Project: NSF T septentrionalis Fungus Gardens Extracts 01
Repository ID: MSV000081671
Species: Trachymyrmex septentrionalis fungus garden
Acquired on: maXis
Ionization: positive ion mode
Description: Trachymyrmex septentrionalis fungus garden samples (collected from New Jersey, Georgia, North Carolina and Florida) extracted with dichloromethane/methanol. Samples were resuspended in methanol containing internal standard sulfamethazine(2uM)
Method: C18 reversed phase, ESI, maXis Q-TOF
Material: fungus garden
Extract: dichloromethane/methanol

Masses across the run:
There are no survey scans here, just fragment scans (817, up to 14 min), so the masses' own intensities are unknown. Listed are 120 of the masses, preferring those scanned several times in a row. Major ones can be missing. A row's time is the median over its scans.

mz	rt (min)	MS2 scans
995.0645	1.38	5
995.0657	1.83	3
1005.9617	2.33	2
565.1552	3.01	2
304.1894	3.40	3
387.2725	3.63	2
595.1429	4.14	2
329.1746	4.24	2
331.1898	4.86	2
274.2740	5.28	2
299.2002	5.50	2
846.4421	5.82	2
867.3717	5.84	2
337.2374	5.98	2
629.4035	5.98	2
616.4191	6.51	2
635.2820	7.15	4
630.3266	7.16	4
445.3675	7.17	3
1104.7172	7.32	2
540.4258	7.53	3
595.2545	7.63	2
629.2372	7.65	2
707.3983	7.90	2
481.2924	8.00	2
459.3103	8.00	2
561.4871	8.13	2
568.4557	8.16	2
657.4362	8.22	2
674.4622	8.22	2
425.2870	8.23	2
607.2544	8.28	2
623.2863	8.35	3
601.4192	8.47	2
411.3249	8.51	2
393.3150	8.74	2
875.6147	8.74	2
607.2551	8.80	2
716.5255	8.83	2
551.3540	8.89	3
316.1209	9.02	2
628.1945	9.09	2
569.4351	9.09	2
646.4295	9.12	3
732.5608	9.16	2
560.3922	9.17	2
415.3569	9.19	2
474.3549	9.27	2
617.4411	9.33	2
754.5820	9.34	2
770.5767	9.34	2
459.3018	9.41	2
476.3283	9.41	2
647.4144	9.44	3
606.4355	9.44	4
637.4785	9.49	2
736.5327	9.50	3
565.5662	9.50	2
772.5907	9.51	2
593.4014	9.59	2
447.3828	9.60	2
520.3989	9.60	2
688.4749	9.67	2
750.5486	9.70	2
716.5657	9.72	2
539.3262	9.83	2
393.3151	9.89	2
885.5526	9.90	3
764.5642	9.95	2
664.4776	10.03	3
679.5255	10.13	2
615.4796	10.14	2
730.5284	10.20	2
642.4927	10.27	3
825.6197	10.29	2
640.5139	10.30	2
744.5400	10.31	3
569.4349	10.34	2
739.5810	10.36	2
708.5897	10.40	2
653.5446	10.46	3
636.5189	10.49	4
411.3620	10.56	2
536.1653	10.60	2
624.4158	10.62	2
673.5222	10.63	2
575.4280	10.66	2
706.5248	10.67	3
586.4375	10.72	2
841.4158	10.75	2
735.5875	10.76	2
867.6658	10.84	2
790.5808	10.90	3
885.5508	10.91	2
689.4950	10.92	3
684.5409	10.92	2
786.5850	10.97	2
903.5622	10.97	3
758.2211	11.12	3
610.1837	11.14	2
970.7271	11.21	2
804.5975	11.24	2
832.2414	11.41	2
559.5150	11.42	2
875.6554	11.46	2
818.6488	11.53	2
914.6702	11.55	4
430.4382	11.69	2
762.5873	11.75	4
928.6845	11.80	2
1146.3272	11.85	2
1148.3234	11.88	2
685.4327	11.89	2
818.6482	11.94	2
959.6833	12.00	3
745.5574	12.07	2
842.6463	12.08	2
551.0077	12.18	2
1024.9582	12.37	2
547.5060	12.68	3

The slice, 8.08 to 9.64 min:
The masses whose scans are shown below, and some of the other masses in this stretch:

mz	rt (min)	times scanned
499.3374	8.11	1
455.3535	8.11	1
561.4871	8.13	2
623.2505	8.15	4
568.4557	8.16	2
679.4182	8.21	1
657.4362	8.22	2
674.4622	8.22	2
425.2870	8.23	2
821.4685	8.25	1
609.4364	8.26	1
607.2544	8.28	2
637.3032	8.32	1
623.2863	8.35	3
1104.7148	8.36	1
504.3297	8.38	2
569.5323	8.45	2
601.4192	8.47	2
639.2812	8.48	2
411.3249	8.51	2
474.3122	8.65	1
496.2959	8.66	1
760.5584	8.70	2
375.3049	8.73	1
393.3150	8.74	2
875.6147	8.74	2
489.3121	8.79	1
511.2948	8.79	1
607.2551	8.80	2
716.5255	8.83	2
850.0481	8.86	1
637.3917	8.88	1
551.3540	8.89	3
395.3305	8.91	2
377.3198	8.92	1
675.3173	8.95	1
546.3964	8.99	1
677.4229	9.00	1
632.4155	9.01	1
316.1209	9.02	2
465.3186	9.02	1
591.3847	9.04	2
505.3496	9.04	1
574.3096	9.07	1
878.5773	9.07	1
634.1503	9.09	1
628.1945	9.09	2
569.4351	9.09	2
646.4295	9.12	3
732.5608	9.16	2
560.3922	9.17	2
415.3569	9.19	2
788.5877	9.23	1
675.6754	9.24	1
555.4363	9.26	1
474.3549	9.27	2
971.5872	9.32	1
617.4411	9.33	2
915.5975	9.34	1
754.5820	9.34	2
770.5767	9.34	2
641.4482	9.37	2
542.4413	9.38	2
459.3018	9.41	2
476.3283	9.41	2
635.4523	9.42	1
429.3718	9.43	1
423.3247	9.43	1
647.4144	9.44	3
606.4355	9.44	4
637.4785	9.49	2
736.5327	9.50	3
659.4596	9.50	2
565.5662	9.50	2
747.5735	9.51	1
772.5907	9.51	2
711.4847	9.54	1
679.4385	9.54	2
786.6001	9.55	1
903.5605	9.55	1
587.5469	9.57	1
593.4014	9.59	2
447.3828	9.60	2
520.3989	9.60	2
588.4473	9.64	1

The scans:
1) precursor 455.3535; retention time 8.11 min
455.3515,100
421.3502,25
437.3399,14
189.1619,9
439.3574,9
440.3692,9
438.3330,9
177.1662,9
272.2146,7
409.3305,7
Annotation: Ion formula probably C30H47O3+. A better scan would help confirm this.

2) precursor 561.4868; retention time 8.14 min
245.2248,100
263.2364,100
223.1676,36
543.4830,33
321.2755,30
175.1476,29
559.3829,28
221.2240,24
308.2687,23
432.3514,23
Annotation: Ion formula C36H65O4+; adduct and structure open.

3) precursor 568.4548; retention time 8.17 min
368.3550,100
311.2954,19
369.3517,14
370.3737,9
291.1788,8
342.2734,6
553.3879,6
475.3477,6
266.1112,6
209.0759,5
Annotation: Ion formula probably C33H62NO6+. A better scan would help confirm this.

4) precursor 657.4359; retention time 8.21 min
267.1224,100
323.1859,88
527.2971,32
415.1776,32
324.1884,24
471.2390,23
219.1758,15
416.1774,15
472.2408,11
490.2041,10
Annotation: Tentatively CC(C)(C)c1cc(CCC(=O)OCC(CO)(CO)COC(=O)CCc2cc(C(C)(C)C)c(O)c(C(C)(C)C)c2)cc(C(C)(C)C)c1O (C39H60O8, [M+H]+). Estimated probability 0.61. Class: Benzene and substituted derivatives.
Chance of each structure for C39H60O8 [M+H]+: CC(C)(C)c1cc(CCC(=O)OCC(CO)(CO)COC(=O)CCc2cc(C(C)(C)C)c(O)c(C(C)(C)C)c2)cc(C(C)(C)C)c1O: 0.61; CC(C)(C)c1cc(CCC(=O)OCC(C)(COC(=O)CCc2cc(C(C)(C)C)c(O)c(C(C)(C)C)c2)C(O)O)cc(C(C)(C)C)c1O: 0.07; something else: 0.32
Annotated peaks: 267.1224 C14H19O5+; 323.1859 C18H27O5+; 471.2390 C27H35O7+

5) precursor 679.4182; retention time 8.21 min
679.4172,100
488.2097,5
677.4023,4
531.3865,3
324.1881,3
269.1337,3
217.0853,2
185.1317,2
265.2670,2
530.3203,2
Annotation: Comes out with scan 4, and together they fit one molecule, C39H60O8, as [M+H]+ there and [M+Na]+ here. So this ion is probably C39H60NaO8+.

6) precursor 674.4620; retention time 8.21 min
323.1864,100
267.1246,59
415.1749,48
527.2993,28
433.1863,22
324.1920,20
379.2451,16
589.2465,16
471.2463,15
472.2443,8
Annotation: Elutes with scan 4, and together they fit one molecule, C39H60O8, as [M+H]+ there and [M+NH4]+ here. The ion is then C39H64NO8+.
Annotated peaks: 267.1246 C17H17NO2+•; 323.1864 C18H27O5+; 433.1863 C23H29O8+

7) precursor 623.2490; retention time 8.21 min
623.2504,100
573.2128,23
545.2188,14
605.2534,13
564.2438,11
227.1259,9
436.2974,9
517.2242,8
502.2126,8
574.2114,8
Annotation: Ion formula probably C35H35N4O7+. Estimated probability 0.57. Class: Tetrapyrroles and derivatives.
Annotated peaks: 227.1259 C10H17N3O3+•; 502.2126 C32H28N3O3+; 517.2242 C32H29N4O3+; 545.2188 C33H29N4O4+ (loss of C2H6O3); 573.2128 C34H29N4O5+; 623.2504 C35H35N4O7+ (precursor)

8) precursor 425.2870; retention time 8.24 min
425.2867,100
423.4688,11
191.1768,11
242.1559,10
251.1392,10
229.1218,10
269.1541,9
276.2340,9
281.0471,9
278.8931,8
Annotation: Ion formula probably C22H42NaO6+. Another ion of the same compound would help confirm this.

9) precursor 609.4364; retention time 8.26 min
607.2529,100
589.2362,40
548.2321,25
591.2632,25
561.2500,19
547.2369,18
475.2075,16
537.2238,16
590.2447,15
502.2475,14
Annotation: Ion formula probably C35H61O8+. A better scan would help confirm this. Much of the strong signal is not assigned to this ion.

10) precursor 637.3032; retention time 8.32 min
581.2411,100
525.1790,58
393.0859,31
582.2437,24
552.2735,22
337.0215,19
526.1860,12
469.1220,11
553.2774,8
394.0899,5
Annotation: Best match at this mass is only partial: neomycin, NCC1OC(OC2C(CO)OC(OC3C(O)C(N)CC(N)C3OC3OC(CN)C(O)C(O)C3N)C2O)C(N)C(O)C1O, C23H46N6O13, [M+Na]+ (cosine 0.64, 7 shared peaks). Losses from the precursor: C4H8 to 581.2411.

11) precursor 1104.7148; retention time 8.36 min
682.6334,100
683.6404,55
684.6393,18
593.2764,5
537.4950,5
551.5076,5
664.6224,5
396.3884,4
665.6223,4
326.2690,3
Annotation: Tentatively MIPC-D (C24), CCCCCCCCCCCCCCCCCCCCCC(O)C(O)C(=O)NC(COP(=O)(O)OC1C(O)C(O)C(O)C(O)C1OC1OC(CO)C(O)C(O)C1O)C(O)C(O)CCCCCCCCCCCCCC or a related isomer (C54H106NO19P, [M+H]+). Estimated probability 0.52.
Chance of each structure for C54H106NO19P [M+H]+: MIPC-D (C24), CCCCCCCCCCCCCCCCCCCCCC(O)C(O)C(=O)NC(COP(=O)(O)OC1C(O)C(O)C(O)C(O)C1OC1OC(CO)C(O)C(O)C1O)C(O)C(O)CCCCCCCCCCCCCC: 0.15; something else: 0.85
Annotated peaks: 664.6224 C42H82NO4+; 682.6334 C42H84NO5+

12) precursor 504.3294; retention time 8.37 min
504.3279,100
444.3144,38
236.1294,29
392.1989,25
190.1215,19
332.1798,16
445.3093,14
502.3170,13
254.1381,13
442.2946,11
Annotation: Ion formula C27H47NNaO6+; adduct and structure open. A better scan would help confirm this.

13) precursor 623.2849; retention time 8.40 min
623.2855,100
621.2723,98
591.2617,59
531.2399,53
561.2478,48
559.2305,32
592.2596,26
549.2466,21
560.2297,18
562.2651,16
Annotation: Ion formula probably C36H39N4O6+.

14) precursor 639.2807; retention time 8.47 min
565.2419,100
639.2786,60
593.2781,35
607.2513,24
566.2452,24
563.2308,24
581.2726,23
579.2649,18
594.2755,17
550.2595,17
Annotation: Ion formula probably C36H39N4O7+. Estimated probability 0.55. Class: Tetrapyrroles and derivatives.
Annotated peaks: 550.2595 C35H36NO5+ (loss of CH3N3O2); 563.2308 C33H31N4O5+ (loss of C3H8O2); 565.2419 C33H33N4O5+ (loss of C3H6O2); 581.2726 C34H37N4O5+ (loss of C2H2O2); 593.2781 C35H37N4O5+ (loss of CH2O2); 639.2786 C36H39N4O7+ (precursor)

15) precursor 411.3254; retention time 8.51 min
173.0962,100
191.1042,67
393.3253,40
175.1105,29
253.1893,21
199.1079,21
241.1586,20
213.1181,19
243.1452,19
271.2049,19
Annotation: Ion formula probably C28H43O2+. Much of the strong signal is not assigned to this ion.

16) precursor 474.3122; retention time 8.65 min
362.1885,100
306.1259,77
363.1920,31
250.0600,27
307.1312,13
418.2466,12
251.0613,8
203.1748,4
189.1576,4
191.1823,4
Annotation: Likely formula C28H44NO3P ([M+H]+, ion C28H45NO3P+). A better scan would help confirm this. Estimated probability 0.72.
Chance of each structure for C28H44NO3P [M+H]+: CC(C)(C)c1ccc(OP(N)(=O)Oc2ccc(C(C)(C)C)cc2C(C)(C)C)c(C(C)(C)C)c1 (in silico): 0.11; something else: 0.89
Annotated peaks: 306.1259 C16H21NO3P+; 362.1885 C20H29NO3P+

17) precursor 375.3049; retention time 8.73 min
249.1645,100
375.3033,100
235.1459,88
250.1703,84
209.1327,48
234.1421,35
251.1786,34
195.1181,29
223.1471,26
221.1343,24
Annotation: Ion formula probably C28H39+. A better scan would help confirm this. Estimated probability 0.76.
Annotated peaks: 209.1327 C16H17+; 223.1471 C17H19+; 249.1645 C19H21+; 250.1703 C19H22+•; 251.1786 C19H23+; 375.3033 C28H39+ (precursor)

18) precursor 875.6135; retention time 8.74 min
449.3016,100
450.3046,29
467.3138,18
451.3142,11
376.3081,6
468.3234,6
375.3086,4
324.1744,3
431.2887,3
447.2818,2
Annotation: Ion formula probably C56H84NaO6+. A better scan would help confirm this. Estimated probability 0.81.
Annotated peaks: 449.3016 C28H42NaO3+

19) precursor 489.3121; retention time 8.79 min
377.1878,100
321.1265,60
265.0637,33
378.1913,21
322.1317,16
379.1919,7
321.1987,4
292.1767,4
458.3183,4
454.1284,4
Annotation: Ion formula probably C29H46O4P+. A better scan would help confirm this. Estimated probability 0.79.
Annotated peaks: 377.1878 C21H30O4P+

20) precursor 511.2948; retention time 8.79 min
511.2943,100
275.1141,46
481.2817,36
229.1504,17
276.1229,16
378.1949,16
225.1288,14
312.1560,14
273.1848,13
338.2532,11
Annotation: Ion formula C29H45NaO4P+; adduct and structure open. Another ion of the same compound would help confirm this.

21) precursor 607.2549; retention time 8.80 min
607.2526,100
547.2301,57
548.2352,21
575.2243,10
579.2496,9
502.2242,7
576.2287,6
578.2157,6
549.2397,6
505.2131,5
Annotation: Ion formula probably C35H35N4O6+.

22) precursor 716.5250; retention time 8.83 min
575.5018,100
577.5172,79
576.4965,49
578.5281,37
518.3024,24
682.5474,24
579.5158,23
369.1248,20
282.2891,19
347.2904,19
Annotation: Ion formula probably C39H75NO8P+. A better scan would help confirm this.

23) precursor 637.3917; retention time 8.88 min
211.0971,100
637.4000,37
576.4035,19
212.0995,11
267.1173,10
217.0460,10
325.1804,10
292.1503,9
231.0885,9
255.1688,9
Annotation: Ion formula probably C35H57O10+. A better scan would help confirm this. Estimated probability 0.80.
Annotated peaks: 211.0971 C11H15O4+; 267.1173 C21H15+; 325.1804 C21H25O3+; 576.4035 C34H56O7+•; 637.4000 C35H57O10+ (precursor)

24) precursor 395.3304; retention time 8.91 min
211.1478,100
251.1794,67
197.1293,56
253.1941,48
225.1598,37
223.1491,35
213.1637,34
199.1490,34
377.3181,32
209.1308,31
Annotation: Ion formula probably C28H43O+. A better scan would help confirm this.

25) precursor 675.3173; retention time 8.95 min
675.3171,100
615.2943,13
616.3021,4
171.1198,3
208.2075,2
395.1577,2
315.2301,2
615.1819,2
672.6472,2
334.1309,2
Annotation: Ion formula probably C40H43N4O6+. A better scan would help confirm this.

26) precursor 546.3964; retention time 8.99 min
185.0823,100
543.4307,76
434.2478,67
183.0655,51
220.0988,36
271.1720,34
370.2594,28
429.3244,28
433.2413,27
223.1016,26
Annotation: Ion formula probably C29H56NO8+. Another ion of the same compound would help confirm this.

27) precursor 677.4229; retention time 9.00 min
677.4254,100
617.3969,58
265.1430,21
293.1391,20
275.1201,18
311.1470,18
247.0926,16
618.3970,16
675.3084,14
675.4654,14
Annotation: Ion formula probably C36H62NaO10+. A better scan would help confirm this.

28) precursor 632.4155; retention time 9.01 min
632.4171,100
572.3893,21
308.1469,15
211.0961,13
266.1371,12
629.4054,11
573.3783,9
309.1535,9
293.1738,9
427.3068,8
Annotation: Ion formula probably C36H58NO8+. A better scan would help confirm this.

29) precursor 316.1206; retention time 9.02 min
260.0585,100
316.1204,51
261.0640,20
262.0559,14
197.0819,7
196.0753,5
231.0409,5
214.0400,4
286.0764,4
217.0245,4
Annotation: Tentatively Bumetrizole, Cc1cc(-n2nc3ccc(Cl)cc3n2)c(O)c(C(C)(C)C)c1 (C17H18ClN3O, [M+H]+). A better scan would help confirm this. Estimated probability 0.58.
Chance of each structure for C17H18ClN3O [M+H]+: Bumetrizole, Cc1cc(-n2nc3ccc(Cl)cc3n2)c(O)c(C(C)(C)C)c1: 0.58; something else: 0.42
Annotated peaks: 196.0753 C13H10NO+; 260.0585 C13H11ClN3O+ (loss of C4H8); 316.1204 C17H19ClN3O+ (precursor)

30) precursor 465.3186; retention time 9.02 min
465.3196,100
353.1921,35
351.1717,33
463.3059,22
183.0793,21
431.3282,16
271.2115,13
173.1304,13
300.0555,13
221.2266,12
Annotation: Ion formula probably C25H46NaO6+. A better scan would help confirm this.

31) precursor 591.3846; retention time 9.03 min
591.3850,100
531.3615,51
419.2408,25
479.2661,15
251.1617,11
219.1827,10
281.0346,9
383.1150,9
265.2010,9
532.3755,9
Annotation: Ion formula probably C32H56NaO8+. A better scan would help confirm this.

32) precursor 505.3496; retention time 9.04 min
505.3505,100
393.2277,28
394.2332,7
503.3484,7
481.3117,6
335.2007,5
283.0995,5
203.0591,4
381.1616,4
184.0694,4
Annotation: Ion formula probably C28H50NaO6+. A better scan would help confirm this.

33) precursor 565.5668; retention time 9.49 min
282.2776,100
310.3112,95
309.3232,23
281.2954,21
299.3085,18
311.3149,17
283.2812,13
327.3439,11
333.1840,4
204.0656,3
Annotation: [M+H]+ of C36H72N2O2; probably N-[2-(hexadecanoylamino)ethyl]octadecanamide, CCCCCCCCCCCCCCCCCC(=O)NCCNC(=O)CCCCCCCCCCCCCCC or a near isomer. A better scan would help confirm this. Estimated probability 0.74.
Annotated peaks: 281.2954 C18H37N2+; 282.2776 C18H36NO+; 310.3112 C20H40NO+

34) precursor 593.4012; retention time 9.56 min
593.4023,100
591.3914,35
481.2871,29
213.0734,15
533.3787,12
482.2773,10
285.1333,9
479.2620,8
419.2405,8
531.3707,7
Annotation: Ion formula probably C32H58NaO8+. A better scan would help confirm this.

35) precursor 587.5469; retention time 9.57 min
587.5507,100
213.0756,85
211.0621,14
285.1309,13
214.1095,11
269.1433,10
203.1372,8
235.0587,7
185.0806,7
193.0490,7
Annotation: Appears at about the same time as scan 33, and together they fit one molecule, C36H72N2O2, as [M+H]+ there and [M+Na]+ here. That would make the ion C36H72N2NaO2+.

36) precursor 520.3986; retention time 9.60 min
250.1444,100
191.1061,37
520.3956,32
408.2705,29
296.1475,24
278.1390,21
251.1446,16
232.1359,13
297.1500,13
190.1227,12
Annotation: Ion formula probably C31H54NO5+. A better scan would help confirm this. Estimated probability 0.77.
Annotated peaks: 190.1227 C12H16NO+; 191.1061 C12H15O2+; 250.1444 C14H20NO3+; 278.1390 C15H20NO4+; 520.3956 C31H54NO5+ (precursor)

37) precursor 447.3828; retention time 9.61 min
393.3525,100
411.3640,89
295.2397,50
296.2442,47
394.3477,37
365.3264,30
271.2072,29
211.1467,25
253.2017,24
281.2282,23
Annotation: Likely formula C29H50O3 ([M+H]+, ion C29H51O3+). Much of the strong signal is not assigned to this ion.

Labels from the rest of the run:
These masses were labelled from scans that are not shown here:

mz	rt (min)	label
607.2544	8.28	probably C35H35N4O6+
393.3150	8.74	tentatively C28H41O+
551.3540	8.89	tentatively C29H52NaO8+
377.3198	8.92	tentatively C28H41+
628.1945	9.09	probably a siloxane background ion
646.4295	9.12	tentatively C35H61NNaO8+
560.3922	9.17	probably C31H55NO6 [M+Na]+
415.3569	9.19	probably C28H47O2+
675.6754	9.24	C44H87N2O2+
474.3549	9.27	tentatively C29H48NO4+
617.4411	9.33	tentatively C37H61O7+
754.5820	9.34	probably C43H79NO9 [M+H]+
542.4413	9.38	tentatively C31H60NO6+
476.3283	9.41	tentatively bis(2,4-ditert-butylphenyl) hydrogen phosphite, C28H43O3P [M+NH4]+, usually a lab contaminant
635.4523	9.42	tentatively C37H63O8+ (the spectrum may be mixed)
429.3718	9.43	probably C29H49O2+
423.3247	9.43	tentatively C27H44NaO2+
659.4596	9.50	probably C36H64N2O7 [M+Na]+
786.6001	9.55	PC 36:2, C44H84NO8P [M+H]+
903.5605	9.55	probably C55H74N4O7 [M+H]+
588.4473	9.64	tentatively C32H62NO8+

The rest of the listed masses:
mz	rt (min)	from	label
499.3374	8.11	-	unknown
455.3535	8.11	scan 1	tentatively C30H47O3+
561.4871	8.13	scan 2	probably C36H65O4+
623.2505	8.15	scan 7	tentatively C35H35N4O7+
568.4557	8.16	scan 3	tentatively C33H62NO6+
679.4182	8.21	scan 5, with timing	probably [M+Na]+ of the molecule that gives 657.4362 (C39H60O8), usually a lab contaminant
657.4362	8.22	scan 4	tentatively CC(C)(C)c1cc(CCC(=O)OCC(CO)(CO)COC(=O)CCc2cc(C(C)(C)C)c(O)c(C(C)(C)C)c2)cc(C(C)(C)C)c1O, C39H60O8 [M+H]+, usually a lab contaminant
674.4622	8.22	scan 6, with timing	probably [M+NH4]+ of the molecule that gives 657.4362 (C39H60O8), usually a lab contaminant
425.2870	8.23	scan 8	tentatively C22H42NaO6+
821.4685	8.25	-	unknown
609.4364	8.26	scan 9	tentatively C35H61O8+ (the spectrum may be mixed)
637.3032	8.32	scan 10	unknown
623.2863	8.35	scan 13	tentatively C36H39N4O6+
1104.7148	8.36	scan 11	tentatively MIPC-D (C24) or an isomer, C54H106NO19P [M+H]+
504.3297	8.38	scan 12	probably C27H47NNaO6+
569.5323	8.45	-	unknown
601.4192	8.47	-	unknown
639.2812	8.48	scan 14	tentatively C36H39N4O7+
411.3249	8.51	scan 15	tentatively C28H43O2+ (the spectrum may be mixed)
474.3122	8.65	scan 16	probably C28H44NO3P [M+H]+
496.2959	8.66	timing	probably [M+Na]+ of the molecule that gives 474.3122 (C28H44NO3P)
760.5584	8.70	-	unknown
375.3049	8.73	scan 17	tentatively C28H39+
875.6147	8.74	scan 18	tentatively C56H84NaO6+
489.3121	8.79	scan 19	tentatively C29H46O4P+
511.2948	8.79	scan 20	probably C29H45NaO4P+
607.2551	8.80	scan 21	tentatively C35H35N4O6+
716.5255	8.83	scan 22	tentatively C39H75NO8P+
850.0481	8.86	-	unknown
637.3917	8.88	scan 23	tentatively C35H57O10+
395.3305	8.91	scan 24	tentatively C28H43O+
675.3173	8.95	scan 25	tentatively C40H43N4O6+
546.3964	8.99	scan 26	tentatively C29H56NO8+
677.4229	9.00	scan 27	tentatively C36H62NaO10+
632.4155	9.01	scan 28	tentatively C36H58NO8+
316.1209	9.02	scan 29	tentatively Bumetrizole, C17H18ClN3O [M+H]+, usually a lab contaminant
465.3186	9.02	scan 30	tentatively C25H46NaO6+
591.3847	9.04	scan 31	tentatively C32H56NaO8+
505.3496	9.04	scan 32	tentatively C28H50NaO6+
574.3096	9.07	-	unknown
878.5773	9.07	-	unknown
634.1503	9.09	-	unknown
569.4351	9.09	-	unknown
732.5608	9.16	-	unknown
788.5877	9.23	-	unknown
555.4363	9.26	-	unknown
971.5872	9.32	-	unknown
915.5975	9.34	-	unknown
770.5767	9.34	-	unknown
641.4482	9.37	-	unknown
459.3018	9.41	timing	probably [M+H]+ of the molecule that gives 476.3283 (C28H43O3P), usually a lab contaminant
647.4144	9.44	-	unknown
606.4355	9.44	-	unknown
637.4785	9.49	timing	probably [M+H]+ of the molecule that gives 659.4596 (C36H64N2O7)
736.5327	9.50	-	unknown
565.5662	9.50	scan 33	likely N-[2-(hexadecanoylamino)ethyl]octadecanamide or an isomer, C36H72N2O2 [M+H]+, usually a lab contaminant
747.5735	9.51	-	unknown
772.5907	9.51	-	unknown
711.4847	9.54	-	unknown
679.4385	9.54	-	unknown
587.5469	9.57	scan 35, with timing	probably [M+Na]+ of the molecule that gives 565.5662 (likely N-[2-(hexadecanoylamino)ethyl]octadecanamide or an isomer), usually a lab contaminant
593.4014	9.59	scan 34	tentatively C32H58NaO8+
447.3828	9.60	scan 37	probably C29H50O3 [M+H]+ (the spectrum may be mixed)
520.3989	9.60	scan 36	tentatively C31H54NO5+

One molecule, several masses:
- At 8.22 min, 3 masses probably come from one molecule, tentatively CC(C)(C)c1cc(CCC(=O)OCC(CO)(CO)COC(=O)CCc2cc(C(C)(C)C)c(O)c(C(C)(C)C)c2)cc(C(C)(C)C)c1O (C39H60O8), usually a lab contaminant: 657.4362 [M+H]+, 679.4182 [M+Na]+ and 674.4622 [M+NH4]+.
- At 8.65 min, 2 masses probably come from one molecule, C28H44NO3P: 474.3122 [M+H]+ and 496.2959 [M+Na]+.
- At 9.41 min, 2 masses probably come from one molecule, tentatively bis(2,4-ditert-butylphenyl) hydrogen phosphite (C28H43O3P), usually a lab contaminant: 476.3283 [M+NH4]+ and 459.3018 [M+H]+.
- At 9.50 min, 2 masses probably come from one molecule, C36H64N2O7: 659.4596 [M+Na]+ and 637.4785 [M+H]+.
- At 9.50 min, 2 masses probably come from one molecule, likely N-[2-(hexadecanoylamino)ethyl]octadecanamide or an isomer (C36H72N2O2), usually a lab contaminant: 565.5662 [M+H]+ and 587.5469 [M+Na]+.